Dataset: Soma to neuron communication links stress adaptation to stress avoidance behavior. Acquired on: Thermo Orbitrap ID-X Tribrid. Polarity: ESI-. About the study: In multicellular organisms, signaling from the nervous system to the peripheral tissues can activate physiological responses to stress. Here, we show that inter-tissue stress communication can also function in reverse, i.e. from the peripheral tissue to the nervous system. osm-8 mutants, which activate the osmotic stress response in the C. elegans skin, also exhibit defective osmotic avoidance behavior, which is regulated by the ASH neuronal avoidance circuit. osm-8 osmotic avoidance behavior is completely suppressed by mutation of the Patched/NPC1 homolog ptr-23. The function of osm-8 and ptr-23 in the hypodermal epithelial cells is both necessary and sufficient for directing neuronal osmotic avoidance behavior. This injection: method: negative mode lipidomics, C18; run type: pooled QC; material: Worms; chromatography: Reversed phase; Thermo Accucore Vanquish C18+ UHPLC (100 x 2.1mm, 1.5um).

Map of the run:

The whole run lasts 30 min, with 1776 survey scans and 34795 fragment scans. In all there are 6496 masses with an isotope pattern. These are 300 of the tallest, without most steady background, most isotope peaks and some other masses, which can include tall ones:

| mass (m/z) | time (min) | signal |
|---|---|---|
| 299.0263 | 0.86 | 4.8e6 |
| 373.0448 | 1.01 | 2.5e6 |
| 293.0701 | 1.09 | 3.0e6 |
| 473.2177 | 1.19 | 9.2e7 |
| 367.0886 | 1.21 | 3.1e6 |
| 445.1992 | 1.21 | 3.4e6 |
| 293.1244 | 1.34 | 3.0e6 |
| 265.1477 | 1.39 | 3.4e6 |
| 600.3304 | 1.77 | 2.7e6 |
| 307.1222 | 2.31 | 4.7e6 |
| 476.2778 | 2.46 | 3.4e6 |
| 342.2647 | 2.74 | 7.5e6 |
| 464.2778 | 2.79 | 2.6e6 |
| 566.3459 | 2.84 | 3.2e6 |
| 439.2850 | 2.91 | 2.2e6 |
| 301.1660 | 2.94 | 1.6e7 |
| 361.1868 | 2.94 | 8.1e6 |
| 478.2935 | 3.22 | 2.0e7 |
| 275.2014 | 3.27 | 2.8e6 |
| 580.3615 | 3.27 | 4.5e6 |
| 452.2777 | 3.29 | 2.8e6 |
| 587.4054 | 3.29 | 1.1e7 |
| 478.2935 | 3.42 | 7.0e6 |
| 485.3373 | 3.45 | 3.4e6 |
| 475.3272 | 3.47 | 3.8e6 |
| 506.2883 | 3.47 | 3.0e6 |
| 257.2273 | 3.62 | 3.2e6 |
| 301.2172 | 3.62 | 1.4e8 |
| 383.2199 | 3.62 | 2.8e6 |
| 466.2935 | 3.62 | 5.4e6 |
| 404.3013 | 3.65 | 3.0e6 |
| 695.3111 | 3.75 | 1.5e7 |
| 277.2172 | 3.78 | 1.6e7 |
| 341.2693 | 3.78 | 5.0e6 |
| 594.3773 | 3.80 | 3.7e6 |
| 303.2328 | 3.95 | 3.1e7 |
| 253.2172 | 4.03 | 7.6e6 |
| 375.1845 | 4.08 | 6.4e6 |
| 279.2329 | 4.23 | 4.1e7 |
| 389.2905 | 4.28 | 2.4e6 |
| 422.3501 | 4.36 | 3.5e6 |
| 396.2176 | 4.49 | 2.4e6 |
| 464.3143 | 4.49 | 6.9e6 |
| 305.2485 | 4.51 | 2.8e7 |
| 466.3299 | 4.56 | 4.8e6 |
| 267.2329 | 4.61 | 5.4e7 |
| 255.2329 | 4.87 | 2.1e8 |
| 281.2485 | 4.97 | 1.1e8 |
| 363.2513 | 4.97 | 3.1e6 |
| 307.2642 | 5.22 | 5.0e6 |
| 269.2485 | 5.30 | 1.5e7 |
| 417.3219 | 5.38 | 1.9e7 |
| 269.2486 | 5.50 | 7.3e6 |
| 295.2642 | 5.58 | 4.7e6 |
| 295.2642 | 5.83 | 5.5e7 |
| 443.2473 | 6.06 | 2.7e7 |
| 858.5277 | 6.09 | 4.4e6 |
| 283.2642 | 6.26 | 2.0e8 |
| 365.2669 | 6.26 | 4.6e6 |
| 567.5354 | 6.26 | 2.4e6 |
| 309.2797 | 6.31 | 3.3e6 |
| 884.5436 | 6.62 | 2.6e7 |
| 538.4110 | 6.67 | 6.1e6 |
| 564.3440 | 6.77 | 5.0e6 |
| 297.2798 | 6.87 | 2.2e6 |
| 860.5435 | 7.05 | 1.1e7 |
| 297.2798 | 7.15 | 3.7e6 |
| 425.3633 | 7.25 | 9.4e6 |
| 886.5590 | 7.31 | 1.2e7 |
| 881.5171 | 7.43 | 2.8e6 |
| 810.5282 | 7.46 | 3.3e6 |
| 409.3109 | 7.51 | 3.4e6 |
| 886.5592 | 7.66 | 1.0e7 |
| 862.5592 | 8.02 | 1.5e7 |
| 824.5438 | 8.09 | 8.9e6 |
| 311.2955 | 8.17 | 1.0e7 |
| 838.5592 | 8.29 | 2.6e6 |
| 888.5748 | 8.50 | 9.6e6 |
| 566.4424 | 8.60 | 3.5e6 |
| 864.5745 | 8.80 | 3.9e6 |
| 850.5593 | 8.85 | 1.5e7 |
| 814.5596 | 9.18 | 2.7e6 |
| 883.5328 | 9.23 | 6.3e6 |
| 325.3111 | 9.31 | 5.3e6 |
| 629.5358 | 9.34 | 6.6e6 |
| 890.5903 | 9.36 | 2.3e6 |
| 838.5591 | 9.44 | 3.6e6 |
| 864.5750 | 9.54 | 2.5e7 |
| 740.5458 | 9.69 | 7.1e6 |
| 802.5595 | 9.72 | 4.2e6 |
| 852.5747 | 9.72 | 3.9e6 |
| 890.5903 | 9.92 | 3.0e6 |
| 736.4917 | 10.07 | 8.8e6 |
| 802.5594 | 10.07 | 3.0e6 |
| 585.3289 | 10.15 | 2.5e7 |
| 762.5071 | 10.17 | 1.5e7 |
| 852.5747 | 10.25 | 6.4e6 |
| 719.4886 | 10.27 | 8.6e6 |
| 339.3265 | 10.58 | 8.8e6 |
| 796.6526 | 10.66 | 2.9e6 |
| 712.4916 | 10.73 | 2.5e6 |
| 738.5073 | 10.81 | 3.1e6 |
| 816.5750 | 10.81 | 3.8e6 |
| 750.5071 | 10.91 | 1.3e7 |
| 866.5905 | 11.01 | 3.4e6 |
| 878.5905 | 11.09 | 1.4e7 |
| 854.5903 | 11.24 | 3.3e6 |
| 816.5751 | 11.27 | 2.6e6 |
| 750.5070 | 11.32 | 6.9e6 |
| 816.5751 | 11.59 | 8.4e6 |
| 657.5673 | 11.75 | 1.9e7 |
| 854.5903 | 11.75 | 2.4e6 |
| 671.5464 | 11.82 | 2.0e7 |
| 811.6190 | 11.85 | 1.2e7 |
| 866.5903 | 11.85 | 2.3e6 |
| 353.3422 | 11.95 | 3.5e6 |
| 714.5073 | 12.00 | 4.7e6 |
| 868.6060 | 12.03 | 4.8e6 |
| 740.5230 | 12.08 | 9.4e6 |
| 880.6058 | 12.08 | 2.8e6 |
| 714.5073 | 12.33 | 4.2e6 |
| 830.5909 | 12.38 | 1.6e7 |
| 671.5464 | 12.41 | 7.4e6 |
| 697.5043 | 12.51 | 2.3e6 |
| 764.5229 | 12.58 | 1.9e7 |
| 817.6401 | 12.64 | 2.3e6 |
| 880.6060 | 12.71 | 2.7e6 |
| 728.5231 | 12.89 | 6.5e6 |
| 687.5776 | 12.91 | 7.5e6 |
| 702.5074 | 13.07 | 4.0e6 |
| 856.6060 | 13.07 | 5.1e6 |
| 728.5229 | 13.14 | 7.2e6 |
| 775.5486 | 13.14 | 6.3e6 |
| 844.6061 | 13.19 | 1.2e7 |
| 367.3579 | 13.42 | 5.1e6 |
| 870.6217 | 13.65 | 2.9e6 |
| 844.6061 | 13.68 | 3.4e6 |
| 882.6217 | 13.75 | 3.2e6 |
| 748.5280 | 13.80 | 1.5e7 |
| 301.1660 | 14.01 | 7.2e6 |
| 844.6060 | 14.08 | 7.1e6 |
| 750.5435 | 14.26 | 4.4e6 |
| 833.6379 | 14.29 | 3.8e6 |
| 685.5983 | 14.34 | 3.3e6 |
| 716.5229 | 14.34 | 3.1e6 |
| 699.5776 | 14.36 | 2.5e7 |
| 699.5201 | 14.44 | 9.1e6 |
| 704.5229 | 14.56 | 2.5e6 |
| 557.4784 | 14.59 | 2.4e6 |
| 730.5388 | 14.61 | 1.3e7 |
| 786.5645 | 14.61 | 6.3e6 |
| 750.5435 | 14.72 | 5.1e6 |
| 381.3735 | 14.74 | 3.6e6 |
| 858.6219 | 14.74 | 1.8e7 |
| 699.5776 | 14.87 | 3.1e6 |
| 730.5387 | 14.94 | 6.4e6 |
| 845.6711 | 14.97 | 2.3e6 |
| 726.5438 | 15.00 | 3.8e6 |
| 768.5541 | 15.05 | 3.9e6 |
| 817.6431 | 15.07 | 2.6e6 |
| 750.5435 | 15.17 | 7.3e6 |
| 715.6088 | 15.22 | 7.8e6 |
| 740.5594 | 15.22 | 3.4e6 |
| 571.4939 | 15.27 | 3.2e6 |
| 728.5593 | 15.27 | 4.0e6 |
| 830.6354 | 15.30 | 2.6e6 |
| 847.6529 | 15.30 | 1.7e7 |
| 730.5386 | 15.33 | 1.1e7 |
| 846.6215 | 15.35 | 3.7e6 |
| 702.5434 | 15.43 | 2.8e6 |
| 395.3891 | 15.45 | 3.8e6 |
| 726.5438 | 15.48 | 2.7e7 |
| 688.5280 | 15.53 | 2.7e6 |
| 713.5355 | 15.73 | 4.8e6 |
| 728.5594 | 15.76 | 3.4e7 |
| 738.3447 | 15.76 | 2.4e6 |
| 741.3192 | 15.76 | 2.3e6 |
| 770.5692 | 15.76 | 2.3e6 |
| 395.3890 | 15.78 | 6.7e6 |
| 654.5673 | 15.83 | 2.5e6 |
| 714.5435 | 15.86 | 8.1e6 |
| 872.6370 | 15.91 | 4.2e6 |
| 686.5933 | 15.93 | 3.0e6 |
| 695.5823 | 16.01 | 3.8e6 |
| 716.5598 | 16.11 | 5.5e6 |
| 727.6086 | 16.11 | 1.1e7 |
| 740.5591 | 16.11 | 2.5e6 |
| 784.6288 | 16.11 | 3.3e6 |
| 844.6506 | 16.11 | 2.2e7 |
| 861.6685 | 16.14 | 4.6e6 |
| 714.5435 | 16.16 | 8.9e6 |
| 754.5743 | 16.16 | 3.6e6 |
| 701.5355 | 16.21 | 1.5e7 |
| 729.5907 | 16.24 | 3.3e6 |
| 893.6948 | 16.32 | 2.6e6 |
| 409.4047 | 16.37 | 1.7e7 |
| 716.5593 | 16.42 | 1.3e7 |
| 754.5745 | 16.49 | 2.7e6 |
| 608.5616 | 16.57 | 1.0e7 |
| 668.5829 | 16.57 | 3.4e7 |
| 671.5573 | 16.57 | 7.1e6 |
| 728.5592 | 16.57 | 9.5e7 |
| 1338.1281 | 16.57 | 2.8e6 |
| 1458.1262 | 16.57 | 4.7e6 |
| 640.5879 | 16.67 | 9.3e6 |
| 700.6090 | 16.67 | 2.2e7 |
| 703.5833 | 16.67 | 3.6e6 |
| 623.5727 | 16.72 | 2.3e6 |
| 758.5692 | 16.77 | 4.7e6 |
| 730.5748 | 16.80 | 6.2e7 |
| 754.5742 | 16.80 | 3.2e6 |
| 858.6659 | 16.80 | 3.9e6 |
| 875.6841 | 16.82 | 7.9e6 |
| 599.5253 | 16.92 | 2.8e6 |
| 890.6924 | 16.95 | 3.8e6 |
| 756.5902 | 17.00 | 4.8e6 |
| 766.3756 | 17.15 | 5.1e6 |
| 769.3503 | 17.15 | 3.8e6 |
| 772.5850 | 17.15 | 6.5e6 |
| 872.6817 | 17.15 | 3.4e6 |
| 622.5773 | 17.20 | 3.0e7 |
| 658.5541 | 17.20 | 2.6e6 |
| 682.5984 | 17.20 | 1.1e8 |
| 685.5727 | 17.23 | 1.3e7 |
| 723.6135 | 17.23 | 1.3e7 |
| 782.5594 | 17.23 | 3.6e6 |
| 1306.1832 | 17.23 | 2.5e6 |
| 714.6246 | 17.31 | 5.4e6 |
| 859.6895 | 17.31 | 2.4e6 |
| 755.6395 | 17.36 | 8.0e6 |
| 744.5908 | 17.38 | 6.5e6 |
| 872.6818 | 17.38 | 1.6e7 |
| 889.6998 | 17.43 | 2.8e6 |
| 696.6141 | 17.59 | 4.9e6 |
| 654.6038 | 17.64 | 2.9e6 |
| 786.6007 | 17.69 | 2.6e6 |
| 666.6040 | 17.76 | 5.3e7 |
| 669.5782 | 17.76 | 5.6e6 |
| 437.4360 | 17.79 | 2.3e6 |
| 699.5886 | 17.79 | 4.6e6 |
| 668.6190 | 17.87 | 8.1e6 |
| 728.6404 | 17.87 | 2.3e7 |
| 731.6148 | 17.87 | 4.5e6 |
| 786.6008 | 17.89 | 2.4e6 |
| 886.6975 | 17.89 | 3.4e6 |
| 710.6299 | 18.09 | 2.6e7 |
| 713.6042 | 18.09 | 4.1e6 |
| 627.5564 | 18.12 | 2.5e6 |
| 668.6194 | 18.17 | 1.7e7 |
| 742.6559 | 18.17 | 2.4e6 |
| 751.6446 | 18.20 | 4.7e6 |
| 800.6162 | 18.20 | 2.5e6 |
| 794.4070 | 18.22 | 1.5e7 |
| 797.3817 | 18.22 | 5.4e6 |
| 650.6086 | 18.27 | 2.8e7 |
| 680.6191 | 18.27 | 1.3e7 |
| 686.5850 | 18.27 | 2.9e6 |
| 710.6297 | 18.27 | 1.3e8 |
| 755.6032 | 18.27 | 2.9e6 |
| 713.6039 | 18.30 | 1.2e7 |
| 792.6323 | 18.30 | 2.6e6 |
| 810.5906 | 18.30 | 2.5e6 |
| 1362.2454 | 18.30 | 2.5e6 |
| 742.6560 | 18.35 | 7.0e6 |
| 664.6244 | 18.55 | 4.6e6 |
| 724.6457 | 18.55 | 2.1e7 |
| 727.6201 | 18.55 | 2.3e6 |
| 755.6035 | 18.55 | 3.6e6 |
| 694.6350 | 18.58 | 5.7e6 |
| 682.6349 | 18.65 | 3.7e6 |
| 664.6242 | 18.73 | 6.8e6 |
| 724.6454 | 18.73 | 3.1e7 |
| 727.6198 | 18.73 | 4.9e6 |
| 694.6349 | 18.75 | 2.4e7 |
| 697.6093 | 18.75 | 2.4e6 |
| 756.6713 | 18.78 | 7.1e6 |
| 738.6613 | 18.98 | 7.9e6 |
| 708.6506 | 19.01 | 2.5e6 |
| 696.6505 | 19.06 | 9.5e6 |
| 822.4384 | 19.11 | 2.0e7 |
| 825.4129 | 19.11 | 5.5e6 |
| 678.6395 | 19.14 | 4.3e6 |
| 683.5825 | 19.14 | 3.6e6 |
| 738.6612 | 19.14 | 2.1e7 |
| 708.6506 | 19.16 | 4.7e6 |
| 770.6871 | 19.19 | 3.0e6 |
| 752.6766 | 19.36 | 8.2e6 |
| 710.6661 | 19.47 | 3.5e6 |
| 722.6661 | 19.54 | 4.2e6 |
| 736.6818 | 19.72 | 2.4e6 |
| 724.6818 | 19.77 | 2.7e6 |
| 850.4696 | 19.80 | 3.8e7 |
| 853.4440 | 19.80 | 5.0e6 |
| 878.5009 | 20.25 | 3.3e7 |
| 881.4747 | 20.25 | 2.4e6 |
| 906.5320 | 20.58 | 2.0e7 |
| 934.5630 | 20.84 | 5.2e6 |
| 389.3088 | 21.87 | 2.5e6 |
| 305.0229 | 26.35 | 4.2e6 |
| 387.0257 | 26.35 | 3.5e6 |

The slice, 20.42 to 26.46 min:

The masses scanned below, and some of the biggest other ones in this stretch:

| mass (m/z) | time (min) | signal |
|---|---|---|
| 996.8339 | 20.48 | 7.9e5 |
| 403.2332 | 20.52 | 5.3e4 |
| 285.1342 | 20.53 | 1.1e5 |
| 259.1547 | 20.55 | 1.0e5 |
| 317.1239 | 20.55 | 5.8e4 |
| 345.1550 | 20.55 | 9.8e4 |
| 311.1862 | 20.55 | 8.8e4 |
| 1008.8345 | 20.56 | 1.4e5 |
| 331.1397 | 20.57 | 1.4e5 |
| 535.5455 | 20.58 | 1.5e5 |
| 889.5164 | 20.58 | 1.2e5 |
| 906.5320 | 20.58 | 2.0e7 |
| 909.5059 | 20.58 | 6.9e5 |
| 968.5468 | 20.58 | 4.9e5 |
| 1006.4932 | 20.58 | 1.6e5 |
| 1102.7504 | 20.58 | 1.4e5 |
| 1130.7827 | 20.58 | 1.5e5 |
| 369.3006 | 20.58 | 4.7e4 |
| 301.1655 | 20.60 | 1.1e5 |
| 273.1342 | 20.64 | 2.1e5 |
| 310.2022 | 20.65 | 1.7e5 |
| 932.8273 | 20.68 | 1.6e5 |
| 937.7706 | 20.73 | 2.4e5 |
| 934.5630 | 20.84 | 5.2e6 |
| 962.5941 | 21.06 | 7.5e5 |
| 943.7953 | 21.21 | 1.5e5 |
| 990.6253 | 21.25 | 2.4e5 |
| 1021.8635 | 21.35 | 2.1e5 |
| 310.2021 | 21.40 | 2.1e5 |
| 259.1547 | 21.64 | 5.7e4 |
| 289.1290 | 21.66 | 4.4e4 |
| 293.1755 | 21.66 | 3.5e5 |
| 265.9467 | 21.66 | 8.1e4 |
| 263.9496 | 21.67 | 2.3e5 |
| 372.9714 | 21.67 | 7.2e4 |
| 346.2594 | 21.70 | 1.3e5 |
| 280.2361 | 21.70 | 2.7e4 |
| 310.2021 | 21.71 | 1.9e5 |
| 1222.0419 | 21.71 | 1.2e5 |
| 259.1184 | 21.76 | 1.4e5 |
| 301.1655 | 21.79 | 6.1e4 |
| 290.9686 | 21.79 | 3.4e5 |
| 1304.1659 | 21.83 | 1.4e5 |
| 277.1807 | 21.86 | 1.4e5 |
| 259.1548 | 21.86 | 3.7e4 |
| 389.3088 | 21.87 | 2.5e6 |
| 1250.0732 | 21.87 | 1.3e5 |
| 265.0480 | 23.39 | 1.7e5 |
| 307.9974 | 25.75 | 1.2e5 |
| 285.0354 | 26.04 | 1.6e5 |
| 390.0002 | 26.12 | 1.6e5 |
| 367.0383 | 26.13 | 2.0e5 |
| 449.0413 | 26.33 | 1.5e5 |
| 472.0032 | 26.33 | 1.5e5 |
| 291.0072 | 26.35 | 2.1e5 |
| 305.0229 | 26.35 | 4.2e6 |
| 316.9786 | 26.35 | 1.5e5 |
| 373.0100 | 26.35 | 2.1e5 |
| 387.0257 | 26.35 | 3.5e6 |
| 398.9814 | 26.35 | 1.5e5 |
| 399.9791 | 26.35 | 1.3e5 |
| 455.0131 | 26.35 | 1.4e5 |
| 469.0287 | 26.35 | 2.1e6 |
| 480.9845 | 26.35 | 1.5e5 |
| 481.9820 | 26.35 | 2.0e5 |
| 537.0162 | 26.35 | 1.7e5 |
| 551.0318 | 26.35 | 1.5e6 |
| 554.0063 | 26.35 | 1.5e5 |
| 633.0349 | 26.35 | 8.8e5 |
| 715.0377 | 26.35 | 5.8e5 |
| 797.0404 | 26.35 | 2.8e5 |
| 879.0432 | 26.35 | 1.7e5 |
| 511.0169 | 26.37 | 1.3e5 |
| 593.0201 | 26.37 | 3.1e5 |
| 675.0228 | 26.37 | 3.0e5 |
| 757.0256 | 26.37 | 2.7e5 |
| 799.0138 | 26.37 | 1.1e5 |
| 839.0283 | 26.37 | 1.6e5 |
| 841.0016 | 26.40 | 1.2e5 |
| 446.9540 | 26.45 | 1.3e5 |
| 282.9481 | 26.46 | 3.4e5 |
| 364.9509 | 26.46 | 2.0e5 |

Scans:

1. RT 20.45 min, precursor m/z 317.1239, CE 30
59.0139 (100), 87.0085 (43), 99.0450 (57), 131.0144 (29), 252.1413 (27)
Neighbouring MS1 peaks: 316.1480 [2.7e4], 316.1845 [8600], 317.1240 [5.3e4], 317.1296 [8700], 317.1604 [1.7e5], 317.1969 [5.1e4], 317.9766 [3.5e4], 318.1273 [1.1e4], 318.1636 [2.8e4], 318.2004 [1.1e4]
Tentative composition C14H21O8-. Estimated probability 0.89. The spectrum may be mixed.
Assigned peaks: 99.0450 = C5H7O2- | 87.0085 = C3H3O3- | 59.0139 = C2H3O2-

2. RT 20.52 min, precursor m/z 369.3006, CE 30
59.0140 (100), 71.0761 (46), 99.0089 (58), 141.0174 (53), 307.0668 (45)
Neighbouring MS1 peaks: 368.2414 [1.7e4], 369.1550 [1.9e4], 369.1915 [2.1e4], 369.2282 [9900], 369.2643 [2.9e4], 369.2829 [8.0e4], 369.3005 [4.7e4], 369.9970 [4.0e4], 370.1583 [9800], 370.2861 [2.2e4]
The ion is C22H41O4-. Estimated probability 0.97.
Assigned peaks: 99.0089 = C4H3O3- | 59.0140 = C2H3O2-

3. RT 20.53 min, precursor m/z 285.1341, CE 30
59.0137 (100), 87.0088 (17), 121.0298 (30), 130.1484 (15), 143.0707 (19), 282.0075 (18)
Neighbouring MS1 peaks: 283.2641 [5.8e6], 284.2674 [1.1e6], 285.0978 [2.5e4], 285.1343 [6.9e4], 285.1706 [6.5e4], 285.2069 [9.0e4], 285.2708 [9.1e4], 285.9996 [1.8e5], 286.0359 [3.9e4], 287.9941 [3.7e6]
The ion is C14H21O6-. Estimated probability 0.99.
Assigned peaks: 143.0707 = C7H11O3- loss of C7H10O3 | 121.0298 = C7H5O2- loss of C7H16O4 | 87.0088 = C3H3O3- loss of C11H18O3 | 59.0137 = C2H3O2-

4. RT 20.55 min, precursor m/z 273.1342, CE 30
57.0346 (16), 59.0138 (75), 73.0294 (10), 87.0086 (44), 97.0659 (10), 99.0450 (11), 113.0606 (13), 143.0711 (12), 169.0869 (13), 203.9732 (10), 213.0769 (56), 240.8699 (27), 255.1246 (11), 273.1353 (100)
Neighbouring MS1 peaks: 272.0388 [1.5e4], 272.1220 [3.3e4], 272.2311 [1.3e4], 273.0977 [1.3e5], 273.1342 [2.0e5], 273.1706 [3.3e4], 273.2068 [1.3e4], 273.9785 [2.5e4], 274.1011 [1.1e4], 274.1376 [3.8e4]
Tentative composition C13H21O6-. Estimated probability 0.75.
Assigned peaks: 273.1353 = C13H21O6- (precursor) | 255.1246 = C13H19O5- loss of H2O | 213.0769 = C10H13O5- loss of C3H8O | 169.0869 = C9H13O3- loss of C4H8O3 | 143.0711 = C7H11O3- loss of C6H10O3 | 113.0606 = C6H9O2- loss of C7H12O4 | 99.0450 = C5H7O2- loss of C8H14O4 | 97.0659 = C6H9O- loss of C7H12O5 | 87.0086 = C3H3O3- loss of C10H18O3 | 73.0294 = C3H5O2- | 59.0138 = C2H3O2- | 57.0346 = C3H5O-

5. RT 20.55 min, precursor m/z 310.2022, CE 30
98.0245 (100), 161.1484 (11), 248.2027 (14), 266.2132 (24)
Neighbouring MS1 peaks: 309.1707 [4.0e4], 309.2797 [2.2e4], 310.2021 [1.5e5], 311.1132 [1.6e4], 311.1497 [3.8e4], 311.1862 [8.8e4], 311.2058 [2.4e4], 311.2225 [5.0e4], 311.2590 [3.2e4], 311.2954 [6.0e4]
The ion is C17H28NO4-. Estimated probability 0.93.
Assigned peaks: 266.2132 = C16H28NO2- loss of CO2 | 248.2027 = C16H26NO- loss of CH2O3 | 98.0245 = C4H4NO2-

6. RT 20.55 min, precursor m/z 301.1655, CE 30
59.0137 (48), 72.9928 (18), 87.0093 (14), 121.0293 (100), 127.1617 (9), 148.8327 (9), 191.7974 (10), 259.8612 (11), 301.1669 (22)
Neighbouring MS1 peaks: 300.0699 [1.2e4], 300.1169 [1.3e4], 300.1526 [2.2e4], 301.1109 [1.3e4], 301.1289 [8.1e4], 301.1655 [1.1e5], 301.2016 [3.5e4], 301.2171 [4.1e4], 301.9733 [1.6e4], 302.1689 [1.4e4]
The ion is C15H25O6-. Estimated probability 0.96.
Assigned peaks: 301.1669 = C15H25O6- (precursor) | 121.0293 = C7H5O2- | 87.0093 = C3H3O3- | 72.9928 = C2HO3- | 59.0137 = C2H3O2-

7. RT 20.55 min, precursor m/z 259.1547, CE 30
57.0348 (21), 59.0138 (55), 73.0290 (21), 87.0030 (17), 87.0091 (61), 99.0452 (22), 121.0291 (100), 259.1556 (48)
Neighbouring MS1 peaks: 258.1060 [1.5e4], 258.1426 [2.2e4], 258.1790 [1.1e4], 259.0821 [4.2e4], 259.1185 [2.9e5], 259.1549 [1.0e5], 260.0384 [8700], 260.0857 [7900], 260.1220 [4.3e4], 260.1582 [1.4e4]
The ion is C13H23O5-. Estimated probability 1.00.
Assigned peaks: 259.1556 = C13H23O5- (precursor) | 121.0291 = C7H5O2- | 99.0452 = C5H7O2- loss of C8H16O3 | 87.0091 = C3H3O3- loss of C10H20O2 | 73.0290 = C3H5O2- loss of C10H18O3 | 59.0138 = C2H3O2- | 57.0348 = C3H5O-

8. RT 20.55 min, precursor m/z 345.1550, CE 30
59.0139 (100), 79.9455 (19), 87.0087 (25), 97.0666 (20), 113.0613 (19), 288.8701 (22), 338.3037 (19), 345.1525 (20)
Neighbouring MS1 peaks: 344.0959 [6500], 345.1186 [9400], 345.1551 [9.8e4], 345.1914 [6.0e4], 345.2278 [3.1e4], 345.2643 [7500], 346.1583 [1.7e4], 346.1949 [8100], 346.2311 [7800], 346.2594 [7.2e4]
The ion is C16H25O8-. Estimated probability 0.97.
Assigned peaks: 345.1525 = C16H25O8- (precursor) | 113.0613 = C6H9O2- | 97.0666 = C6H9O- | 87.0087 = C3H3O3- | 59.0139 = C2H3O2-

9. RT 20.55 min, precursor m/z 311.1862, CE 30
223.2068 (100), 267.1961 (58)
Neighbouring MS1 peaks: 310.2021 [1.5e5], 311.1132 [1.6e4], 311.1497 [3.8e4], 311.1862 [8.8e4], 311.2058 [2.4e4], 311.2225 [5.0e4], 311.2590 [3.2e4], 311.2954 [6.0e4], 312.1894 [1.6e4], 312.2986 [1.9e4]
The ion is C17H27O5-. Estimated probability 0.99.
Assigned peaks: 267.1961 = C16H27O3- loss of CO2 | 223.2068 = C15H27O- loss of C2O4

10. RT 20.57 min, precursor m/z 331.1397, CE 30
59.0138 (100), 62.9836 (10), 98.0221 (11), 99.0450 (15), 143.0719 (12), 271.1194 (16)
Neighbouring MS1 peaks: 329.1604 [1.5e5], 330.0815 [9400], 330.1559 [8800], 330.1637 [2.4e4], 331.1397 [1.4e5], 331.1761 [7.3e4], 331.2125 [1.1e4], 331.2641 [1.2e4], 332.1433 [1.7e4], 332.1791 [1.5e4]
The ion is C15H23O8-. Estimated probability 1.00.
Assigned peaks: 271.1194 = C13H19O6- loss of C2H4O2 | 143.0719 = C7H11O3- loss of C8H12O5 | 99.0450 = C5H7O2- | 59.0138 = C2H3O2-

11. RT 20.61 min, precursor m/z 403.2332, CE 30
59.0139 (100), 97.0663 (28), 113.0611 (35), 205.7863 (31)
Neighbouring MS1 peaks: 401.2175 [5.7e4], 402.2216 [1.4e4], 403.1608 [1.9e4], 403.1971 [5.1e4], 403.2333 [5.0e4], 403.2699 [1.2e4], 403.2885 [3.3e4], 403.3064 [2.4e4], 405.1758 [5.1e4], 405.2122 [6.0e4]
The ion is C20H35O8-. Estimated probability 0.98.
Assigned peaks: 113.0611 = C6H9O2- | 97.0663 = C6H9O- | 59.0139 = C2H3O2-

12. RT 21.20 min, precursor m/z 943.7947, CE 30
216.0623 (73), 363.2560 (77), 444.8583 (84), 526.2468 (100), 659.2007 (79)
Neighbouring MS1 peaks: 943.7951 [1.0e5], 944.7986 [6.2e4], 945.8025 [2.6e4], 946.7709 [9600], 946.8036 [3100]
Tentative composition C59H107O8-. A better scan would help confirm this. Much of the strong signal is not assigned to this ion.

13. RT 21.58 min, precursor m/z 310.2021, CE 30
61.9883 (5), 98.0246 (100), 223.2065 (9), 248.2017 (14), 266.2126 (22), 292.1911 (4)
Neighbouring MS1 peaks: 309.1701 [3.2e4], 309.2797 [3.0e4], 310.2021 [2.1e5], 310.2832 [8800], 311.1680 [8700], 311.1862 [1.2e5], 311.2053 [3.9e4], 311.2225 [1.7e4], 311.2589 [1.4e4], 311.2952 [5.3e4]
Ion C17H28NO4-, likely [M-H]- of C17H29NO4; structure open. Estimated probability 0.86.
Assigned peaks: 292.1911 = C17H26NO3- loss of H2O | 266.2126 = C16H28NO2- loss of CO2 | 248.2017 = C16H26NO- loss of CH2O3 | 223.2065 = C15H27O- loss of C2HNO3 | 98.0246 = C4H4NO2-

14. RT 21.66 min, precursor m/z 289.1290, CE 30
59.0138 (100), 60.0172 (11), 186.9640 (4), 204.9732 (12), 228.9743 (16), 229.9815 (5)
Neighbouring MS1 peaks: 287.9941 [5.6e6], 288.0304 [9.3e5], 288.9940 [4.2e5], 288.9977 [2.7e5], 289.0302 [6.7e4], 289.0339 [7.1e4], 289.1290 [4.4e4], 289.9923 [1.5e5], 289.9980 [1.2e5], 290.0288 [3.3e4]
The ion is C13H21O7-. This ion alone may not settle the call. Estimated probability 0.94.
Assigned peaks: 59.0138 = C2H3O2-

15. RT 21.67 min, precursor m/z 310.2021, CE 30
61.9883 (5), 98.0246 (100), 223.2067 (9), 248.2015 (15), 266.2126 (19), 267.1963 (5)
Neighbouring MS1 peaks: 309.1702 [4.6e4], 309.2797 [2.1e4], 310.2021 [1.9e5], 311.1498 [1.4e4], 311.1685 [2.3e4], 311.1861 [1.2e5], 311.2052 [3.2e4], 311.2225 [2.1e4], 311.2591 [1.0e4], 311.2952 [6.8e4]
Ion C17H28NO4-, likely [M-H]- of C17H29NO4; structure open. Estimated probability 0.86.
Assigned peaks: 267.1963 = C16H27O3- loss of HNCO | 266.2126 = C16H28NO2- loss of CO2 | 248.2015 = C16H26NO- loss of CH2O3 | 223.2067 = C15H27O- loss of C2HNO3 | 98.0246 = C4H4NO2-

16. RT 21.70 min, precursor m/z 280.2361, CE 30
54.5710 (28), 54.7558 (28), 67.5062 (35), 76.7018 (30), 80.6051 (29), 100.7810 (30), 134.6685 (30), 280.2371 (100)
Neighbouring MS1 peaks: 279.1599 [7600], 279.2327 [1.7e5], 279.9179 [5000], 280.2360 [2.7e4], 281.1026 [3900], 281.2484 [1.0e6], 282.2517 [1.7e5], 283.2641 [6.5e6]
Tentative composition C18H31O2-. What was isolated is the M+1 isotope of that ion.

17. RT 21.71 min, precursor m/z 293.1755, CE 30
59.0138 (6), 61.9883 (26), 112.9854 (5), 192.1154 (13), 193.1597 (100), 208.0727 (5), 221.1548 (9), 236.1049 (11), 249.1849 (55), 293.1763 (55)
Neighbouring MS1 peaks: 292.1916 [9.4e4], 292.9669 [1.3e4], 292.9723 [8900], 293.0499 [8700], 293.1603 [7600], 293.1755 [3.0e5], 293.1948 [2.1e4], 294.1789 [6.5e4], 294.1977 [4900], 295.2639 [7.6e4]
The ion is C17H25O4-. Estimated probability 0.99.
Assigned peaks: 293.1763 = C17H25O4- (precursor) | 236.1049 = C13H16O4-• | 221.1548 = C14H21O2- loss of C3H4O2 | 193.1597 = C13H21O- loss of C4H4O3 | 192.1154 = C12H16O2-• | 59.0138 = C2H3O2-

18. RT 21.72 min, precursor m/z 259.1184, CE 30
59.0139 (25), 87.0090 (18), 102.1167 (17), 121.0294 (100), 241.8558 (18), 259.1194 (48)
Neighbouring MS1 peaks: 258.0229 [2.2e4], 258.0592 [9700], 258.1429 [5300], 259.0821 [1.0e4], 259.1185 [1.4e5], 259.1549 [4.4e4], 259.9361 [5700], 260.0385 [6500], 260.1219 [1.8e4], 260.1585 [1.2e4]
The ion is C12H19O6-. Estimated probability 0.93.
Assigned peaks: 259.1194 = C12H19O6- (precursor) | 121.0294 = C7H5O2- | 87.0090 = C3H3O3- loss of C9H16O3 | 59.0139 = C2H3O2-

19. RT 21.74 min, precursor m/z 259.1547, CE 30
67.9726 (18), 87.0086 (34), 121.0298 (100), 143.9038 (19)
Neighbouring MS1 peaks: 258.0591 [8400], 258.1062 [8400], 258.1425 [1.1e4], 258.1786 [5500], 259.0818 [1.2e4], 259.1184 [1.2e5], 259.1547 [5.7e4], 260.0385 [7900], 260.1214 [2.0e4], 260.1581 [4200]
The ion is C13H23O5-. Estimated probability 0.92.
Assigned peaks: 121.0298 = C7H5O2- | 87.0086 = C3H3O3- loss of C10H20O2

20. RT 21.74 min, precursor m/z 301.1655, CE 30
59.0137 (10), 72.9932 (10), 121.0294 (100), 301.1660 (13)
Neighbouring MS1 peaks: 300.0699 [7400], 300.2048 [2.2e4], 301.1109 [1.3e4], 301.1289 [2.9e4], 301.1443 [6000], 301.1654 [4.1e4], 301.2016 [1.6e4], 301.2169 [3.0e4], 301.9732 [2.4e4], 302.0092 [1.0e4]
The ion is C15H25O6-. Estimated probability 0.96.
Assigned peaks: 301.1660 = C15H25O6- (precursor) | 121.0294 = C7H5O2- | 72.9932 = C2HO3- | 59.0137 = C2H3O2-

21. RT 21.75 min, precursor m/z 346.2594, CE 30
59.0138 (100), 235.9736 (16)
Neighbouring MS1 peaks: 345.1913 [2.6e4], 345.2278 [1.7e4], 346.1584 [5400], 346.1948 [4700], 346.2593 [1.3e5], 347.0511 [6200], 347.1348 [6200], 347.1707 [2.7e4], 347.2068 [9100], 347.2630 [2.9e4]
The ion is C18H36NO5-. Estimated probability 0.98.
Assigned peaks: 59.0138 = C2H3O2-
Candidates for C16H33NO3 [M+CH3COO]-, with the chance of each: Lauryl diethanolamide, CCCCCCCCCCCC(=O)N(CCO)CCO 28% | N-[2-(2-hydroxyethoxy)ethyl]dodecanamide, CCCCCCCCCCCC(=O)NCCOCCO 4% | other 68%

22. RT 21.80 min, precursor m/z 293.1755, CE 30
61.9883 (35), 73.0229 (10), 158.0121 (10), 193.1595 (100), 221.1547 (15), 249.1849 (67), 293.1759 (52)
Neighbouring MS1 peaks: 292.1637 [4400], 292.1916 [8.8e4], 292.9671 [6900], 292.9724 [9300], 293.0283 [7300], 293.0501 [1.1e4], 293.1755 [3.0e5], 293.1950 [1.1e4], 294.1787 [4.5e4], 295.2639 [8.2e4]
The ion is C17H25O4-. Estimated probability 0.99.
Assigned peaks: 293.1759 = C17H25O4- (precursor) | 221.1547 = C14H21O2- loss of C3H4O2 | 193.1595 = C13H21O- loss of C4H4O3

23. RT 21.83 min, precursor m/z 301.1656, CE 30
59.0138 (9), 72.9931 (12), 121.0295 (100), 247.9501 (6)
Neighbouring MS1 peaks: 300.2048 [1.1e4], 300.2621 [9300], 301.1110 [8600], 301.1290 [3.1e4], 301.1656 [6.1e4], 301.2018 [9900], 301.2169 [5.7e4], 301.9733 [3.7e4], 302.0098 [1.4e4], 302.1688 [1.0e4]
The ion is C15H25O6-. Estimated probability 0.96.
Assigned peaks: 121.0295 = C7H5O2- | 72.9931 = C2HO3- | 59.0138 = C2H3O2-

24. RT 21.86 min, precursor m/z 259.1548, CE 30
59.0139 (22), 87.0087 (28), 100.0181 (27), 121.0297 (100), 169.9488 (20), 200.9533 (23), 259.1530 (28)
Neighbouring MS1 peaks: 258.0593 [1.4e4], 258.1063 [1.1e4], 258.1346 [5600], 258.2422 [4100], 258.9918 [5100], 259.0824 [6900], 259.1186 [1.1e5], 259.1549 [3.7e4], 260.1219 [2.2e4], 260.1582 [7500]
The ion is C13H23O5-. Estimated probability 0.99.
Assigned peaks: 259.1530 = C13H23O5- (precursor) | 121.0297 = C7H5O2- | 87.0087 = C3H3O3- loss of C10H20O2 | 59.0139 = C2H3O2-

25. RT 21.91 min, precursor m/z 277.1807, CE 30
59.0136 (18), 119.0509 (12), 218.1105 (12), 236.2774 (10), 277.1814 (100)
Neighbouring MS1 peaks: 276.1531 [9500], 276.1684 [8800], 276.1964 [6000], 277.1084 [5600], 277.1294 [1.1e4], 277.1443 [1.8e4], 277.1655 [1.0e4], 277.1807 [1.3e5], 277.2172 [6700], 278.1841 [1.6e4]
The ion is C17H25O3-. Estimated probability 0.96.
Assigned peaks: 277.1814 = C17H25O3- (precursor) | 119.0509 = C8H7O- loss of C9H18O2 | 59.0136 = C2H3O2-

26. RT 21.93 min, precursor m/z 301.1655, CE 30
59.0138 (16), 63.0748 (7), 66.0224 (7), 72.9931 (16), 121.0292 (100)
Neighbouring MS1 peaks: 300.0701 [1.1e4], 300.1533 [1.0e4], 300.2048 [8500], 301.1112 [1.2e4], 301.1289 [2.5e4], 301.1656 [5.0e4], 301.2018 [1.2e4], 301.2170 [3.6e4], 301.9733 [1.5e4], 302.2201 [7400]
The ion is C15H25O6-. Estimated probability 0.96.
Assigned peaks: 121.0292 = C7H5O2- | 72.9931 = C2HO3- | 59.0138 = C2H3O2-

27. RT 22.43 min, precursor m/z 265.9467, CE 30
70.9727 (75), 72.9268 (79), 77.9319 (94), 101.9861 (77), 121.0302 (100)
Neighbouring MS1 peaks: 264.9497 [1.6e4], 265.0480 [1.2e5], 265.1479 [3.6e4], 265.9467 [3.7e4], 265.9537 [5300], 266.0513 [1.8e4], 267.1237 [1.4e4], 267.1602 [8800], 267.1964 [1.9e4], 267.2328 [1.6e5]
Likely inorganic or metal-containing ion. Estimated probability 0.65. The spectrum may be mixed.

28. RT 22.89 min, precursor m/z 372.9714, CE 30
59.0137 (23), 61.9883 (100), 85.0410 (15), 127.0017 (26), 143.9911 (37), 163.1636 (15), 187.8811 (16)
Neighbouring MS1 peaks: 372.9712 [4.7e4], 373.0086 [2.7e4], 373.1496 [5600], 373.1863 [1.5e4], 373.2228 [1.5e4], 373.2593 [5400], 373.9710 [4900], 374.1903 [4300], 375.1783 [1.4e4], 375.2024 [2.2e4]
Unassigned. The spectrum may be mixed.

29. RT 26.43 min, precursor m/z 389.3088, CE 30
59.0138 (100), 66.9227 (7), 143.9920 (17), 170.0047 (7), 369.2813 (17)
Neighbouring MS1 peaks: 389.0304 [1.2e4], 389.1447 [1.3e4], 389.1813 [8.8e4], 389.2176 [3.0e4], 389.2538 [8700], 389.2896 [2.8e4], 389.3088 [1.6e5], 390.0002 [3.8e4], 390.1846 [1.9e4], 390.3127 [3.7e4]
Ranked ion formulas (unconfirmed): C22H45O3S- 0.25. The spectrum may be mixed.

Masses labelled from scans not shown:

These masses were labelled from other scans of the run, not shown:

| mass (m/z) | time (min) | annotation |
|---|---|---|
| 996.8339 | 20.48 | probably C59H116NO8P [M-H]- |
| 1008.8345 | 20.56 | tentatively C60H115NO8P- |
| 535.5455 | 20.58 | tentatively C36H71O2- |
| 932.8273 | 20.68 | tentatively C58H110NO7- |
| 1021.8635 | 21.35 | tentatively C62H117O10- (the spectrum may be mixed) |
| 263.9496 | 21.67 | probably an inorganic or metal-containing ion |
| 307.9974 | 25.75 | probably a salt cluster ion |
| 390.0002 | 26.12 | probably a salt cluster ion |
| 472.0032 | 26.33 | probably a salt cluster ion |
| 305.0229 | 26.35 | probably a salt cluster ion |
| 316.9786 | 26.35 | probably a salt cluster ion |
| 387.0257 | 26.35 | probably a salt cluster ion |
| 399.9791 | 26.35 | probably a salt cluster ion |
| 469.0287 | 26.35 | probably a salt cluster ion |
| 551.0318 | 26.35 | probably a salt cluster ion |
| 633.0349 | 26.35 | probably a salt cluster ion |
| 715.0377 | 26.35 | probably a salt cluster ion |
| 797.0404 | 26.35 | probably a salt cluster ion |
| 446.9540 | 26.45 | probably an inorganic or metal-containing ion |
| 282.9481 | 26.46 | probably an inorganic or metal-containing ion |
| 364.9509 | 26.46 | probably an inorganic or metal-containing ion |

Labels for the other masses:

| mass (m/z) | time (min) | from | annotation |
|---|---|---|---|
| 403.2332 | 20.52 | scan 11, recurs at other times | C20H35O8- (perhaps background, or a peak's tail) |
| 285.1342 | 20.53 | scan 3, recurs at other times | C14H21O6- (perhaps background, or a peak's tail) |
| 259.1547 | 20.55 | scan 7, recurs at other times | C13H23O5- (perhaps background, or a peak's tail) |
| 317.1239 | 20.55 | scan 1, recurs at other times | tentatively C14H21O8- (the spectrum may be mixed) (perhaps background, or a peak's tail) |
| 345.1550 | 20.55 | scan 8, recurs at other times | C16H25O8- (perhaps background, or a peak's tail) |
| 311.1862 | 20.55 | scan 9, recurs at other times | C17H27O5- (perhaps background, or a peak's tail) |
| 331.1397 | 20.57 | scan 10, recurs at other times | C15H23O8- (perhaps background, or a peak's tail) |
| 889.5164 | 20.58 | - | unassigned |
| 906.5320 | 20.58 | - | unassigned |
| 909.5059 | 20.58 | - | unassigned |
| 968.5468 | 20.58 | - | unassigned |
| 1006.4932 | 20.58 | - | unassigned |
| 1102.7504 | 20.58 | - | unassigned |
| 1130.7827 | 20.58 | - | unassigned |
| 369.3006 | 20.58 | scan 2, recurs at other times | C22H41O4- (perhaps background, or a peak's tail) |
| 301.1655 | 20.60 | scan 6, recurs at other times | C15H25O6- (perhaps background, or a peak's tail) |
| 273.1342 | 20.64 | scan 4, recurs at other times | tentatively C13H21O6- (perhaps background, or a peak's tail) |
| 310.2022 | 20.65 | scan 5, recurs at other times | C17H28NO4- (perhaps background, or a peak's tail) |
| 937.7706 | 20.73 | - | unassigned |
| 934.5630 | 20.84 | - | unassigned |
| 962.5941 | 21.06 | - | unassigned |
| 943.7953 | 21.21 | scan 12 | tentatively C59H107O8- (the spectrum may be mixed) |
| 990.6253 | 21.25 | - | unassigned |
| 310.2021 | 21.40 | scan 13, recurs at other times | probably C17H29NO4 [M-H]- (perhaps background, or a peak's tail) |
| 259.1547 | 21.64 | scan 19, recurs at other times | C13H23O5- (perhaps background, or a peak's tail) |
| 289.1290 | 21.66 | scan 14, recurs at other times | probably C13H21O7- (perhaps background, or a peak's tail) |
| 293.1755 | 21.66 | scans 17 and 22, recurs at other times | C17H25O4- (perhaps background, or a peak's tail) |
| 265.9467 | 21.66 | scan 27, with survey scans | probably an isotope peak of 263.9496 |
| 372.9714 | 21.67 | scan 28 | unassigned |
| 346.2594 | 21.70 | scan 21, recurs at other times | C18H36NO5- (perhaps background, or a peak's tail) |
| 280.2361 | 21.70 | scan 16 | perhaps an isotope peak of C18H31O2- |
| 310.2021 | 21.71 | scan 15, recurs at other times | probably C17H29NO4 [M-H]- (perhaps background, or a peak's tail) |
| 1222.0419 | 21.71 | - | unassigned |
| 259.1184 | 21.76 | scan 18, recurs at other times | C12H19O6- (perhaps background, or a peak's tail) |
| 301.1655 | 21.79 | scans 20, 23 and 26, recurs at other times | C15H25O6- (perhaps background, or a peak's tail) |
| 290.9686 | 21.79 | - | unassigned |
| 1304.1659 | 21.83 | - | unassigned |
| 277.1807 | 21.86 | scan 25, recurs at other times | C17H25O3- (perhaps background, or a peak's tail) |
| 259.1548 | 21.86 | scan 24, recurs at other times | C13H23O5- (perhaps background, or a peak's tail) |
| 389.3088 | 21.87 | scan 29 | unassigned |
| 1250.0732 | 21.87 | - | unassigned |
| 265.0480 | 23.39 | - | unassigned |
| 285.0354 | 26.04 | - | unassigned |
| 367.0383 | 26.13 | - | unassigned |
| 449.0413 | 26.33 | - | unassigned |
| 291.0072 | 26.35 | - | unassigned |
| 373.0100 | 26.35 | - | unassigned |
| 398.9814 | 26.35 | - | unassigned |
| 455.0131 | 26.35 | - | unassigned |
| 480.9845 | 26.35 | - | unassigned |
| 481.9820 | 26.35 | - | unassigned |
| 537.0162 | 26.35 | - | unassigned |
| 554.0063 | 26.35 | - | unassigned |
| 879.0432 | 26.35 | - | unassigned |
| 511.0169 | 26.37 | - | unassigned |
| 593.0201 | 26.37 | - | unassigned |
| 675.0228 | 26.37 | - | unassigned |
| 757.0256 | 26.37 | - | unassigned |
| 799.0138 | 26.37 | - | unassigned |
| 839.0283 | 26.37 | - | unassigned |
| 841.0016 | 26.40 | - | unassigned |